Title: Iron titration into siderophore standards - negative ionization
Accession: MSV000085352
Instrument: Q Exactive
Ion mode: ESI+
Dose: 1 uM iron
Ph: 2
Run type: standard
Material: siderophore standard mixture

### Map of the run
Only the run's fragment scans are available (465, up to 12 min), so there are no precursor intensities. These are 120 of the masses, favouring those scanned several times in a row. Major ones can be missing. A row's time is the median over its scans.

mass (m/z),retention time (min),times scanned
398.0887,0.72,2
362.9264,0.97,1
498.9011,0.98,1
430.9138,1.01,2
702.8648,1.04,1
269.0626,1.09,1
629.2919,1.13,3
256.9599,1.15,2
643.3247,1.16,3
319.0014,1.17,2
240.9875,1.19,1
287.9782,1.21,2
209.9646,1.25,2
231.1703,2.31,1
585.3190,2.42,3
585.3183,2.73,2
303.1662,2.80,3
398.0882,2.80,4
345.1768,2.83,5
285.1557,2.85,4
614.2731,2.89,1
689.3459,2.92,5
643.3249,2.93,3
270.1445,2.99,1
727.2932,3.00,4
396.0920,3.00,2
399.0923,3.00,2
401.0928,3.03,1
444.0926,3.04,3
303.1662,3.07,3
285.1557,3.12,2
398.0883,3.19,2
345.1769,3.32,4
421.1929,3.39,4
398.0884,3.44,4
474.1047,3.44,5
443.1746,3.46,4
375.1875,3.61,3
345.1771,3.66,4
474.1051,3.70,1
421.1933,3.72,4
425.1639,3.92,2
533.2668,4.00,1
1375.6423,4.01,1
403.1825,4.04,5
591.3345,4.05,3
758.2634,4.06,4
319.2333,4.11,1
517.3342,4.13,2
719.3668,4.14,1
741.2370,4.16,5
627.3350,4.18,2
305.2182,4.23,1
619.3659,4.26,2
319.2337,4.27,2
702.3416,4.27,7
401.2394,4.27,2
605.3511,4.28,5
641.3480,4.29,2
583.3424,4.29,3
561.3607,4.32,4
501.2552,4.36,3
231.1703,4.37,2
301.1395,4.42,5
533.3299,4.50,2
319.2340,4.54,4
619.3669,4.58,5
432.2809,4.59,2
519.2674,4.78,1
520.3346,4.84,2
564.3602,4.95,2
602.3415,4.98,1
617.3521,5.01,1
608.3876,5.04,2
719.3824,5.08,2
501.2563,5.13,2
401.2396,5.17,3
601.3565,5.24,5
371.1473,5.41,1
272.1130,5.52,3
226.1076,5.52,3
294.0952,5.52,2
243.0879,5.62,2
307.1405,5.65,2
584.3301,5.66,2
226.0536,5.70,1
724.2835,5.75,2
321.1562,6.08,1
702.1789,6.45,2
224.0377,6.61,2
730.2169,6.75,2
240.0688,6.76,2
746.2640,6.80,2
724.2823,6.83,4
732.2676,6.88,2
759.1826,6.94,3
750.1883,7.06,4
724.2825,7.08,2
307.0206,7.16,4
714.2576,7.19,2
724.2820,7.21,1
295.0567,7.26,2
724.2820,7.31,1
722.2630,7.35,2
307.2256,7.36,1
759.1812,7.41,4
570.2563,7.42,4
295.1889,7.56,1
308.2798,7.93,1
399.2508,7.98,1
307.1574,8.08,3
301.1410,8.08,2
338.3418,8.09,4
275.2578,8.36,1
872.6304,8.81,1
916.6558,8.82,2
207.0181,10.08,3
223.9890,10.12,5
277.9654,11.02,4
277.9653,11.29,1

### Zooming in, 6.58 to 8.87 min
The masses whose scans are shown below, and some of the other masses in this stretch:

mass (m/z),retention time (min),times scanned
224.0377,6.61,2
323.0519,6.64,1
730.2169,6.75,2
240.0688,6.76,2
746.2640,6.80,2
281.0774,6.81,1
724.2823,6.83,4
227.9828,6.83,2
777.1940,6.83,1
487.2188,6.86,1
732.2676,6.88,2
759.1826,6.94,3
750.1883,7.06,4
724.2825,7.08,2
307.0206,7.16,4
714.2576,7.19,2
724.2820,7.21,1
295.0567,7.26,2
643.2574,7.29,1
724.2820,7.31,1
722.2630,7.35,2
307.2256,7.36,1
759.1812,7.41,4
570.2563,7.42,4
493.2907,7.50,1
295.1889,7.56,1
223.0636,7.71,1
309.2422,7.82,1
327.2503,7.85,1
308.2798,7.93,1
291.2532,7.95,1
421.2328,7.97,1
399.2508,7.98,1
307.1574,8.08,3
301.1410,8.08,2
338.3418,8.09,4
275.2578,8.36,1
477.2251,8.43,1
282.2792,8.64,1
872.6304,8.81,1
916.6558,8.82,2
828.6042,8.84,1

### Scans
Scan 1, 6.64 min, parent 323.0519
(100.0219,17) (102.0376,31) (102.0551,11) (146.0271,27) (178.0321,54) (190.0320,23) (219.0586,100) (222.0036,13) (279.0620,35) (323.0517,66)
[M+H]+ of C14H14N2O3S2, probably CN1C(C(=O)O)CSC1c1csc(-c2ccccc2O)n1.
Annotated peaks: m/z 100.0219 C4H6NS+ | m/z 102.0376 C4H8NS+ | m/z 102.0551 C4H8NO2+ | m/z 146.0271 C5H8NO2S+ (C9H7NOS lost) | m/z 178.0321 C9H8NOS+ (C5H7NO2S lost) | m/z 190.0320 C10H8NOS+ (C4H7NO2S lost) | m/z 219.0586 C11H11N2OS+ (C3H4O2S lost) | m/z 222.0036 C10H8NOS2+ (C4H7NO2 lost) | m/z 279.0620 C13H15N2OS2+ (CO2 lost) | m/z 323.0517 precursor
Structure candidates for C14H14N2O3S2 [M+H]+, most likely first: CN1C(C(=O)O)CSC1c1csc(-c2ccccc2O)n1 (0.72) | not listed (0.28)

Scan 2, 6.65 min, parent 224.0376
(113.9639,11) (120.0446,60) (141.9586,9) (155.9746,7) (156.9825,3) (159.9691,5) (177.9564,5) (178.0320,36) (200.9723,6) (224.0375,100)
Best structure, with high confidence: Dihydroaeruginoic acid, O=C(O)C1CSC(c2ccccc2O)=N1 (C10H9NO3S, [M+H]+). Class: Carboxylic acids and derivatives.
Annotated peaks: m/z 113.9639 C3NO2S+ (C7H10O lost) | m/z 120.0446 C7H6NO+ (C3H4O2S lost) | m/z 141.9586 C4NO3S+ (C6H10 lost) | m/z 178.0320 C9H8NOS+ (CH2O2 lost) | m/z 224.0375 precursor
Structure candidates for C10H9NO3S [M+H]+, most likely first: Dihydroaeruginoic acid, O=C(O)C1CSC(c2ccccc2O)=N1 (0.93) | not listed (0.07)

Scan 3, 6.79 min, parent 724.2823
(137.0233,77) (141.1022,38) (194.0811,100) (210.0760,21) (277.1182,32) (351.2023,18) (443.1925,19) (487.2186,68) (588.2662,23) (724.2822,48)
Best ion formula, uncertain: C35H42N5O12+.
Annotated peaks: m/z 137.0233 C7H5O3+ | m/z 141.1022 C7H13N2O+ | m/z 194.0811 C10H12NO3+ | m/z 210.0760 C10H12NO4+ | m/z 277.1182 C14H17N2O4+ | m/z 588.2662 C28H38N5O9+ (C7H4O3 lost) | m/z 724.2822 precursor

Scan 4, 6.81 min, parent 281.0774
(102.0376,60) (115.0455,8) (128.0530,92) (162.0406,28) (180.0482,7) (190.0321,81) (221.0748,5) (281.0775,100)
Tentatively CN1CCSC1C1CSC(c2ccccc2O)=N1 (C13H16N2OS2, [M+H]+).
Annotated peaks: m/z 102.0376 C4H8NS+ (C9H9NOS lost) | m/z 128.0530 C6H10NS+ (C7H7NOS lost) | m/z 162.0406 C6H12NS2+ (C7H5NO lost) | m/z 180.0482 C9H10NOS+ (C4H7NS lost) | m/z 190.0321 C10H8NOS+ (C3H9NS lost) | m/z 221.0748 C11H13N2OS+ (C2H4S lost) | m/z 281.0775 precursor
Structure candidates for C13H16N2OS2 [M+H]+, most likely first: CN1CCSC1C1CSC(c2ccccc2O)=N1 (0.67) | not listed (0.33)

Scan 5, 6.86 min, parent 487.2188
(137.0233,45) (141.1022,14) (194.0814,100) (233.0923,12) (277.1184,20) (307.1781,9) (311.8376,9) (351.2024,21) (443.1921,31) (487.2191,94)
Likely formula C24H30N4O7 ([M+H]+, ion C24H31N4O7+).
Annotated peaks: m/z 137.0233 C7H5O3+ | m/z 141.1022 C7H13N2O+ | m/z 194.0814 C10H12NO3+ | m/z 233.0923 C12H13N2O3+ | m/z 277.1184 C14H17N2O4+ | m/z 351.2024 C17H27N4O4+ (C7H4O3 lost) | m/z 443.1921 C22H27N4O6+ (C2H4O lost) | m/z 487.2191 precursor
Structure candidates, most likely first: CC1OC(c2cccc(O)c2O)=NC1C(=O)NCCCNCCCNC(=O)c1cccc(O)c1O as [M+H]+ (in silico) (0.19) | CC(O)C(NC(=O)c1cccc(O)c1O)C(=O)NCCCNCCCNC(=O)c1cccc(O)c1O as [M+H-H2O]+ (0.06) | not listed (0.75)

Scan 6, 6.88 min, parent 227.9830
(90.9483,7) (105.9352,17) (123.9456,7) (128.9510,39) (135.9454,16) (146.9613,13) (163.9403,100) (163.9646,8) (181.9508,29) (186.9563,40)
Likely inorganic or metal-containing ion.

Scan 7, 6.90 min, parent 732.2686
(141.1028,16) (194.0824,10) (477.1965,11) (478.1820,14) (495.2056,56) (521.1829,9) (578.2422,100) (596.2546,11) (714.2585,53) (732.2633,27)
Precursor loses H2O to 714.2585. Small ions: 141.1028 C7H13N2O+.

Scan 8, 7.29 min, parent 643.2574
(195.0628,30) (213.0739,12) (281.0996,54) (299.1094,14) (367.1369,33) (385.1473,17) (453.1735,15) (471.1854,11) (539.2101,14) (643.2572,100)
[M+Na]+ of C28H44O15, probably CC(O)CC(=O)OC(C)CC(=O)OC(C)CC(=O)OC(C)CC(=O)OC(C)CC(=O)OC(C)CC(=O)OC(C)CC(=O)O. Class: Carboxylic acids and derivatives.
Annotated peaks: m/z 195.0628 C8H12NaO4+ | m/z 213.0739 C8H14NaO5+ | m/z 281.0996 C12H18NaO6+ | m/z 299.1094 C12H20NaO7+ | m/z 367.1369 C16H24NaO8+ | m/z 385.1473 C16H26NaO9+ | m/z 453.1735 C20H30NaO10+ (C8H14O5 lost) | m/z 643.2572 precursor
Structure candidates for C28H44O15 [M+Na]+, most likely first: CC(O)CC(=O)OC(C)CC(=O)OC(C)CC(=O)OC(C)CC(=O)OC(C)CC(=O)OC(C)CC(=O)OC(C)CC(=O)O (0.79) | not listed (0.21)

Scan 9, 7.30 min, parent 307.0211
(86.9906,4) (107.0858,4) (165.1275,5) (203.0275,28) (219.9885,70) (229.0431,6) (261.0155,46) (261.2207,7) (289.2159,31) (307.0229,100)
Precursor loses CH2O2 to 261.0155.

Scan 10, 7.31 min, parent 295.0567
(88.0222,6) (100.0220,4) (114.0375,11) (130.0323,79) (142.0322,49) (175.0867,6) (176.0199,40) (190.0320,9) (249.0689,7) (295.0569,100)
Likely formula C13H14N2O2S2 ([M+H]+, ion C13H15N2O2S2+).
Annotated peaks: m/z 88.0222 C3H6NS+ | m/z 100.0220 C4H6NS+ (C9H9NO2S lost) | m/z 114.0375 C5H8NS+ (C8H7NO2S lost) | m/z 130.0323 C5H8NOS+ (C8H7NOS lost) | m/z 142.0322 C6H8NOS+ (C7H7NOS lost) | m/z 175.0867 C10H11N2O+ (C3H4OS2 lost) | m/z 176.0199 C6H10NOS2+ (C7H5NO lost) | m/z 190.0320 C10H8NOS+ (C3H7NOS lost) | m/z 249.0689 C12H13N2O2S+ (CH2S lost) | m/z 295.0569 precursor
Structure candidates for C13H14N2O2S2 [M+H]+, most likely first: CN1C(=O)CSC1C1CSC(c2ccccc2O)=N1 (in silico) (0.19) | not listed (0.81)

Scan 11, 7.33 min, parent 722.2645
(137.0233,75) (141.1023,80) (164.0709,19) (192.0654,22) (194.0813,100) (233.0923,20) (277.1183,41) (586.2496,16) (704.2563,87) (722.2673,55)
Best formula C26H47N3O18S as [M+H]+; not identified further.
Annotated peaks: m/z 137.0233 C7H5O3+ | m/z 141.1023 C7H13N2O+ | m/z 164.0709 C9H10NO2+ | m/z 192.0654 C10H10NO3+ | m/z 194.0813 C10H12NO3+ | m/z 233.0923 C12H13N2O3+ | m/z 277.1183 C14H17N2O4+ | m/z 586.2496 C19H44N3O15S+ (C7H4O3 lost) | m/z 704.2563 C26H46N3O17S+ (H2O lost) | m/z 722.2673 precursor

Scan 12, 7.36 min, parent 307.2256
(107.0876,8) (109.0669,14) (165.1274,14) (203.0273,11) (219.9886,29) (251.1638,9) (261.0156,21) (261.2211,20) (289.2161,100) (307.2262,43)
Formula candidates: C19H31O3+ 0.83. If C19H31O3+: assigned ions: 289.2161 C19H29O2+, 261.2211 C18H29O+, 251.1638 C15H23O3+, 165.1274 C11H17O+. Precursor loses H2O to 289.2161, CH2O2 to 261.2211.

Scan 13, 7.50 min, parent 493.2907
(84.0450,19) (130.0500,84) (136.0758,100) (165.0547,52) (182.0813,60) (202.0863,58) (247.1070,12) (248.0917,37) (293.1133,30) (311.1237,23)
Likely formula C26H40N2O7 ([M+H]+, ion C26H41N2O7+). Class: Carboxylic acids and derivatives.
Annotated peaks: m/z 84.0450 C4H6NO+ | m/z 130.0500 C5H8NO3+ | m/z 136.0758 C8H10NO+ | m/z 165.0547 C9H9O3+ | m/z 182.0813 C9H12NO3+ | m/z 202.0863 C12H12NO2+ | m/z 247.1070 C13H15N2O3+ | m/z 248.0917 C13H14NO4+ | m/z 293.1133 C14H17N2O5+ | m/z 311.1237 C14H19N2O6+ (C12H22O lost)
Structure candidates for C26H40N2O7 [M+H]+, most likely first: CCCCCCCCCCCC(=O)NC(CCC(=O)NC(Cc1ccc(O)cc1)C(=O)O)C(=O)O (in silico) (0.22) | not listed (0.78)

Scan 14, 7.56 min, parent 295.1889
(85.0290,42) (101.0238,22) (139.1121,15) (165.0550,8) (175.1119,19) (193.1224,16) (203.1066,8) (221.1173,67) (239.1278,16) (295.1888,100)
C17H26O4, [M+H]+: 6-Gingerol or an isomer (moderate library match). CCCCCC(O)CC(=O)CCc1ccc(O)c(OC)c1.
Annotated peaks: m/z 85.0290 C4H5O2+ | m/z 101.0238 C4H5O3+ (C13H22O lost) | m/z 139.1121 C9H15O+ (C8H12O3 lost) | m/z 165.0550 C9H9O3+ (C8H18O lost) | m/z 175.1119 C12H15O+ (C5H12O3 lost) | m/z 193.1224 C12H17O2+ (C5H10O2 lost) | m/z 221.1173 C13H17O3+ (C4H10O lost) | m/z 239.1278 C13H19O4+ (C4H8 lost) | m/z 295.1888 precursor

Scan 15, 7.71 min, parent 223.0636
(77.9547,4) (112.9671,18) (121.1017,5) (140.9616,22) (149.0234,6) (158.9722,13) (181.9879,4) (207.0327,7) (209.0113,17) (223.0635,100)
No annotation.

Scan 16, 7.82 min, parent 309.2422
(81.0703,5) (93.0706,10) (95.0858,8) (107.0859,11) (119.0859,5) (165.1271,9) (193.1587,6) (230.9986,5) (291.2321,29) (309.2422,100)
The ion is C19H33O3+.
Annotated peaks: m/z 81.0703 C6H9+ | m/z 93.0706 C7H9+ | m/z 95.0858 C7H11+ | m/z 107.0859 C8H11+ | m/z 119.0859 C9H11+ (C10H22O3 lost) | m/z 165.1271 C11H17O+ (C8H16O2 lost) | m/z 193.1587 C13H21O+ (C6H12O2 lost) | m/z 291.2321 C19H31O2+ (H2O lost) | m/z 309.2422 precursor

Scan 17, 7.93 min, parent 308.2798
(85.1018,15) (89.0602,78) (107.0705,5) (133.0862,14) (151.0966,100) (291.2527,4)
Tentatively 2-[2-(2-decoxyethoxy)ethoxy]ethanol, CCCCCCCCCCOCCOCCOCCO or a related isomer (C16H34O4, [M+NH4]+). Class: Organooxygen compounds.
Annotated peaks: m/z 85.1018 C6H13+ | m/z 107.0705 C4H11O3+ | m/z 151.0966 C6H15O4+ (C10H23N lost) | m/z 291.2527 C16H35O4+ (NH3 lost)

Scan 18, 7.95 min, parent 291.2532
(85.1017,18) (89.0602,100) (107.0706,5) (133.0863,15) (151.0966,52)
Appears at about the same time as scan 17, and the two masses fit one molecule, C16H34O4, as [M+NH4]+ there and [M+H]+ here. So this ion is probably C16H35O4+.
Annotated peaks: m/z 85.1017 C6H13+ | m/z 107.0706 C4H11O3+ (C12H24O lost) | m/z 151.0966 C6H15O4+ (C10H20 lost)

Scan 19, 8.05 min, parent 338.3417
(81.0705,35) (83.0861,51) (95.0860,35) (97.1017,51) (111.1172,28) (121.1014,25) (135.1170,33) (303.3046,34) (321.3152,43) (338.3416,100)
Likely formula C22H43NO ([M+H]+, ion C22H44NO+).
Annotated peaks: m/z 81.0705 C6H9+ | m/z 83.0861 C6H11+ | m/z 95.0860 C7H11+ | m/z 97.1017 C7H13+ | m/z 111.1172 C8H15+ | m/z 121.1014 C9H13+ | m/z 135.1170 C10H15+ | m/z 303.3046 C22H39+ (H2O + NH3 lost) | m/z 321.3152 C22H41O+ (NH3 lost) | m/z 338.3416 precursor

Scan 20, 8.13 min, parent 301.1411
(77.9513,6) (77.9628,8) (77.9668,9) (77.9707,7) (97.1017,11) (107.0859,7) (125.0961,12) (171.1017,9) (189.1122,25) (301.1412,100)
Best ion formula, uncertain: C16H22NaO4+.
Annotated peaks: m/z 97.1017 C7H13+ | m/z 107.0859 C8H11+ (C8H11NaO4 lost) | m/z 125.0961 C8H13O+ (C8H9NaO3 lost) | m/z 171.1017 C9H15O3+ (C7H7NaO lost) | m/z 189.1122 C9H17O4+ (C7H5Na lost) | m/z 301.1412 precursor
Structure candidates for C16H22O4 [M+Na]+, most likely first: 3-(2-adamantylidene)-4-ethoxy-4-oxobutanoic acid, CCOC(=O)C(CC(=O)O)=C1C2CC3CC(C2)CC1C3 (0.08) | ethyl 4-(1-adamantyl)-2,4-dioxobutanoate, CCOC(=O)C(=O)CC(=O)C12CC3CC(CC(C3)C1)C2 (0.04) | not listed (0.88)

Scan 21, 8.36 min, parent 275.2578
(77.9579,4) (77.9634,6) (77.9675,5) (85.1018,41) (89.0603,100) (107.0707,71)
Likely 2-(2-dodecoxyethoxy)ethanol, CCCCCCCCCCCCOCCOCCO or a close isomer (C16H34O3, [M+H]+).
Annotated peaks: m/z 85.1018 C6H13+ (C10H22O3 lost) | m/z 107.0707 C4H11O3+ (C12H24 lost)

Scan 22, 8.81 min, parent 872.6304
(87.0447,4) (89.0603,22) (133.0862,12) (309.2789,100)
Likely formula C44H86O15 ([M+NH4]+, ion C44H90NO15+).
Annotated peaks: m/z 87.0447 C4H7O2+ | m/z 89.0603 C4H9O2+ | m/z 133.0862 C6H13O3+ | m/z 309.2789 C20H37O2+
Structure candidates for C44H86O15 [M+NH4]+, most likely first: CCCCCCCCC=CCCCCCCCC(=O)OCCOCCOCCOCCOCCOCCOCCOCCOCCOCCOCCOCCOCCO (in silico) (0.20) | not listed (0.80)

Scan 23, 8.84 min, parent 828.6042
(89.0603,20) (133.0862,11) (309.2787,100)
Tentatively CCCCCCCCC=CCCCCCCCC(=O)OCCOCCOCCOCCOCCOCCOCCOCCOCCOCCOCCOCCO or a related isomer (C42H82O14, [M+NH4]+).
Annotated peaks: m/z 89.0603 C4H9O2+ | m/z 133.0862 C6H13O3+ | m/z 309.2787 C20H37O2+

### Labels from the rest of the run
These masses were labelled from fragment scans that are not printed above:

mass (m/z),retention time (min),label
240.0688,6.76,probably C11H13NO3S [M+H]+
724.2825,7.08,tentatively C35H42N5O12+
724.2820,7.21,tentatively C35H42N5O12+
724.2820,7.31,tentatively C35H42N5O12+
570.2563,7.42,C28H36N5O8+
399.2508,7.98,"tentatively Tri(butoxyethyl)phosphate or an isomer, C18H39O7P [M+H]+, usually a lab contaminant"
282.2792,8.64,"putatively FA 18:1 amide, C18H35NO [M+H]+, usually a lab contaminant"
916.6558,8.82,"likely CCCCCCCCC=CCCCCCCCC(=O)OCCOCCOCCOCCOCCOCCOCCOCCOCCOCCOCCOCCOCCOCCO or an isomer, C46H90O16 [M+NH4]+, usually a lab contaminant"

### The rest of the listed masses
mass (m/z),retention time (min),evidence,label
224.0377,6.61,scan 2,"Dihydroaeruginoic acid, C10H9NO3S [M+H]+"
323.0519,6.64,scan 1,"likely CN1C(C(=O)O)CSC1c1csc(-c2ccccc2O)n1, C14H14N2O3S2 [M+H]+"
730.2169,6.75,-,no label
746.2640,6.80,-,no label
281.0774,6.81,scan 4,"tentatively CN1CCSC1C1CSC(c2ccccc2O)=N1, C13H16N2OS2 [M+H]+"
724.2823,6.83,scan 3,tentatively C35H42N5O12+
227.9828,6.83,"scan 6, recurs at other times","probably an inorganic or metal-containing ion (perhaps background, or a peak's tail)"
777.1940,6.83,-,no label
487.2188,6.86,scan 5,probably C24H30N4O7 [M+H]+
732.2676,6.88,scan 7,no label
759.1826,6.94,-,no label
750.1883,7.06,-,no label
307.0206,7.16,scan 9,no label
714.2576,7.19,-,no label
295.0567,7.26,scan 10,probably C13H14N2O2S2 [M+H]+
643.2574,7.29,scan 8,"likely CC(O)CC(=O)OC(C)CC(=O)OC(C)CC(=O)OC(C)CC(=O)OC(C)CC(=O)OC(C)CC(=O)OC(C)CC(=O)O, C28H44O15 [M+Na]+, usually a lab contaminant"
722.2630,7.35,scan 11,probably C26H47N3O18S [M+H]+
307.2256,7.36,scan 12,no label
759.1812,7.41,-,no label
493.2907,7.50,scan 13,probably C26H40N2O7 [M+H]+
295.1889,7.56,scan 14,"tentatively 6-Gingerol or an isomer, C17H26O4 [M+H]+"
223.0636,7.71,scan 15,no label
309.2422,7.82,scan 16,C19H33O3+
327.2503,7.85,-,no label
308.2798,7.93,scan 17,"tentatively 2-[2-(2-decoxyethoxy)ethoxy]ethanol or an isomer, C16H34O4 [M+NH4]+, usually a lab contaminant"
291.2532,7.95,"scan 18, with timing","probably [M+H]+ of the molecule that gives 308.2798 (tentatively 2-[2-(2-decoxyethoxy)ethoxy]ethanol or an isomer), usually a lab contaminant"
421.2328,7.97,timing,"probably [M+Na]+ of the molecule that gives 399.2508 (tentatively Tri(butoxyethyl)phosphate or an isomer), usually a lab contaminant"
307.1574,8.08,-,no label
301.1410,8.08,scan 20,tentatively C16H22NaO4+
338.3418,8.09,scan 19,probably C22H43NO [M+H]+
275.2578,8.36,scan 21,"likely 2-(2-dodecoxyethoxy)ethanol or an isomer, C16H34O3 [M+H]+, usually a lab contaminant"
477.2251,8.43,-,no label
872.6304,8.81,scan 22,probably C44H86O15 [M+NH4]+
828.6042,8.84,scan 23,"tentatively CCCCCCCCC=CCCCCCCCC(=O)OCCOCCOCCOCCOCCOCCOCCOCCOCCOCCOCCOCCO or an isomer, C42H82O14 [M+NH4]+, usually a lab contaminant"

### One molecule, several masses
- At 7.93 min, 2 masses probably come from one molecule, tentatively 2-[2-(2-decoxyethoxy)ethoxy]ethanol or an isomer (C16H34O4), usually a lab contaminant: 308.2798 [M+NH4]+ and 291.2532 [M+H]+.
- At 7.98 min, 2 masses probably come from one molecule, tentatively Tri(butoxyethyl)phosphate or an isomer (C18H39O7P), usually a lab contaminant: 399.2508 [M+H]+ and 421.2328 [M+Na]+.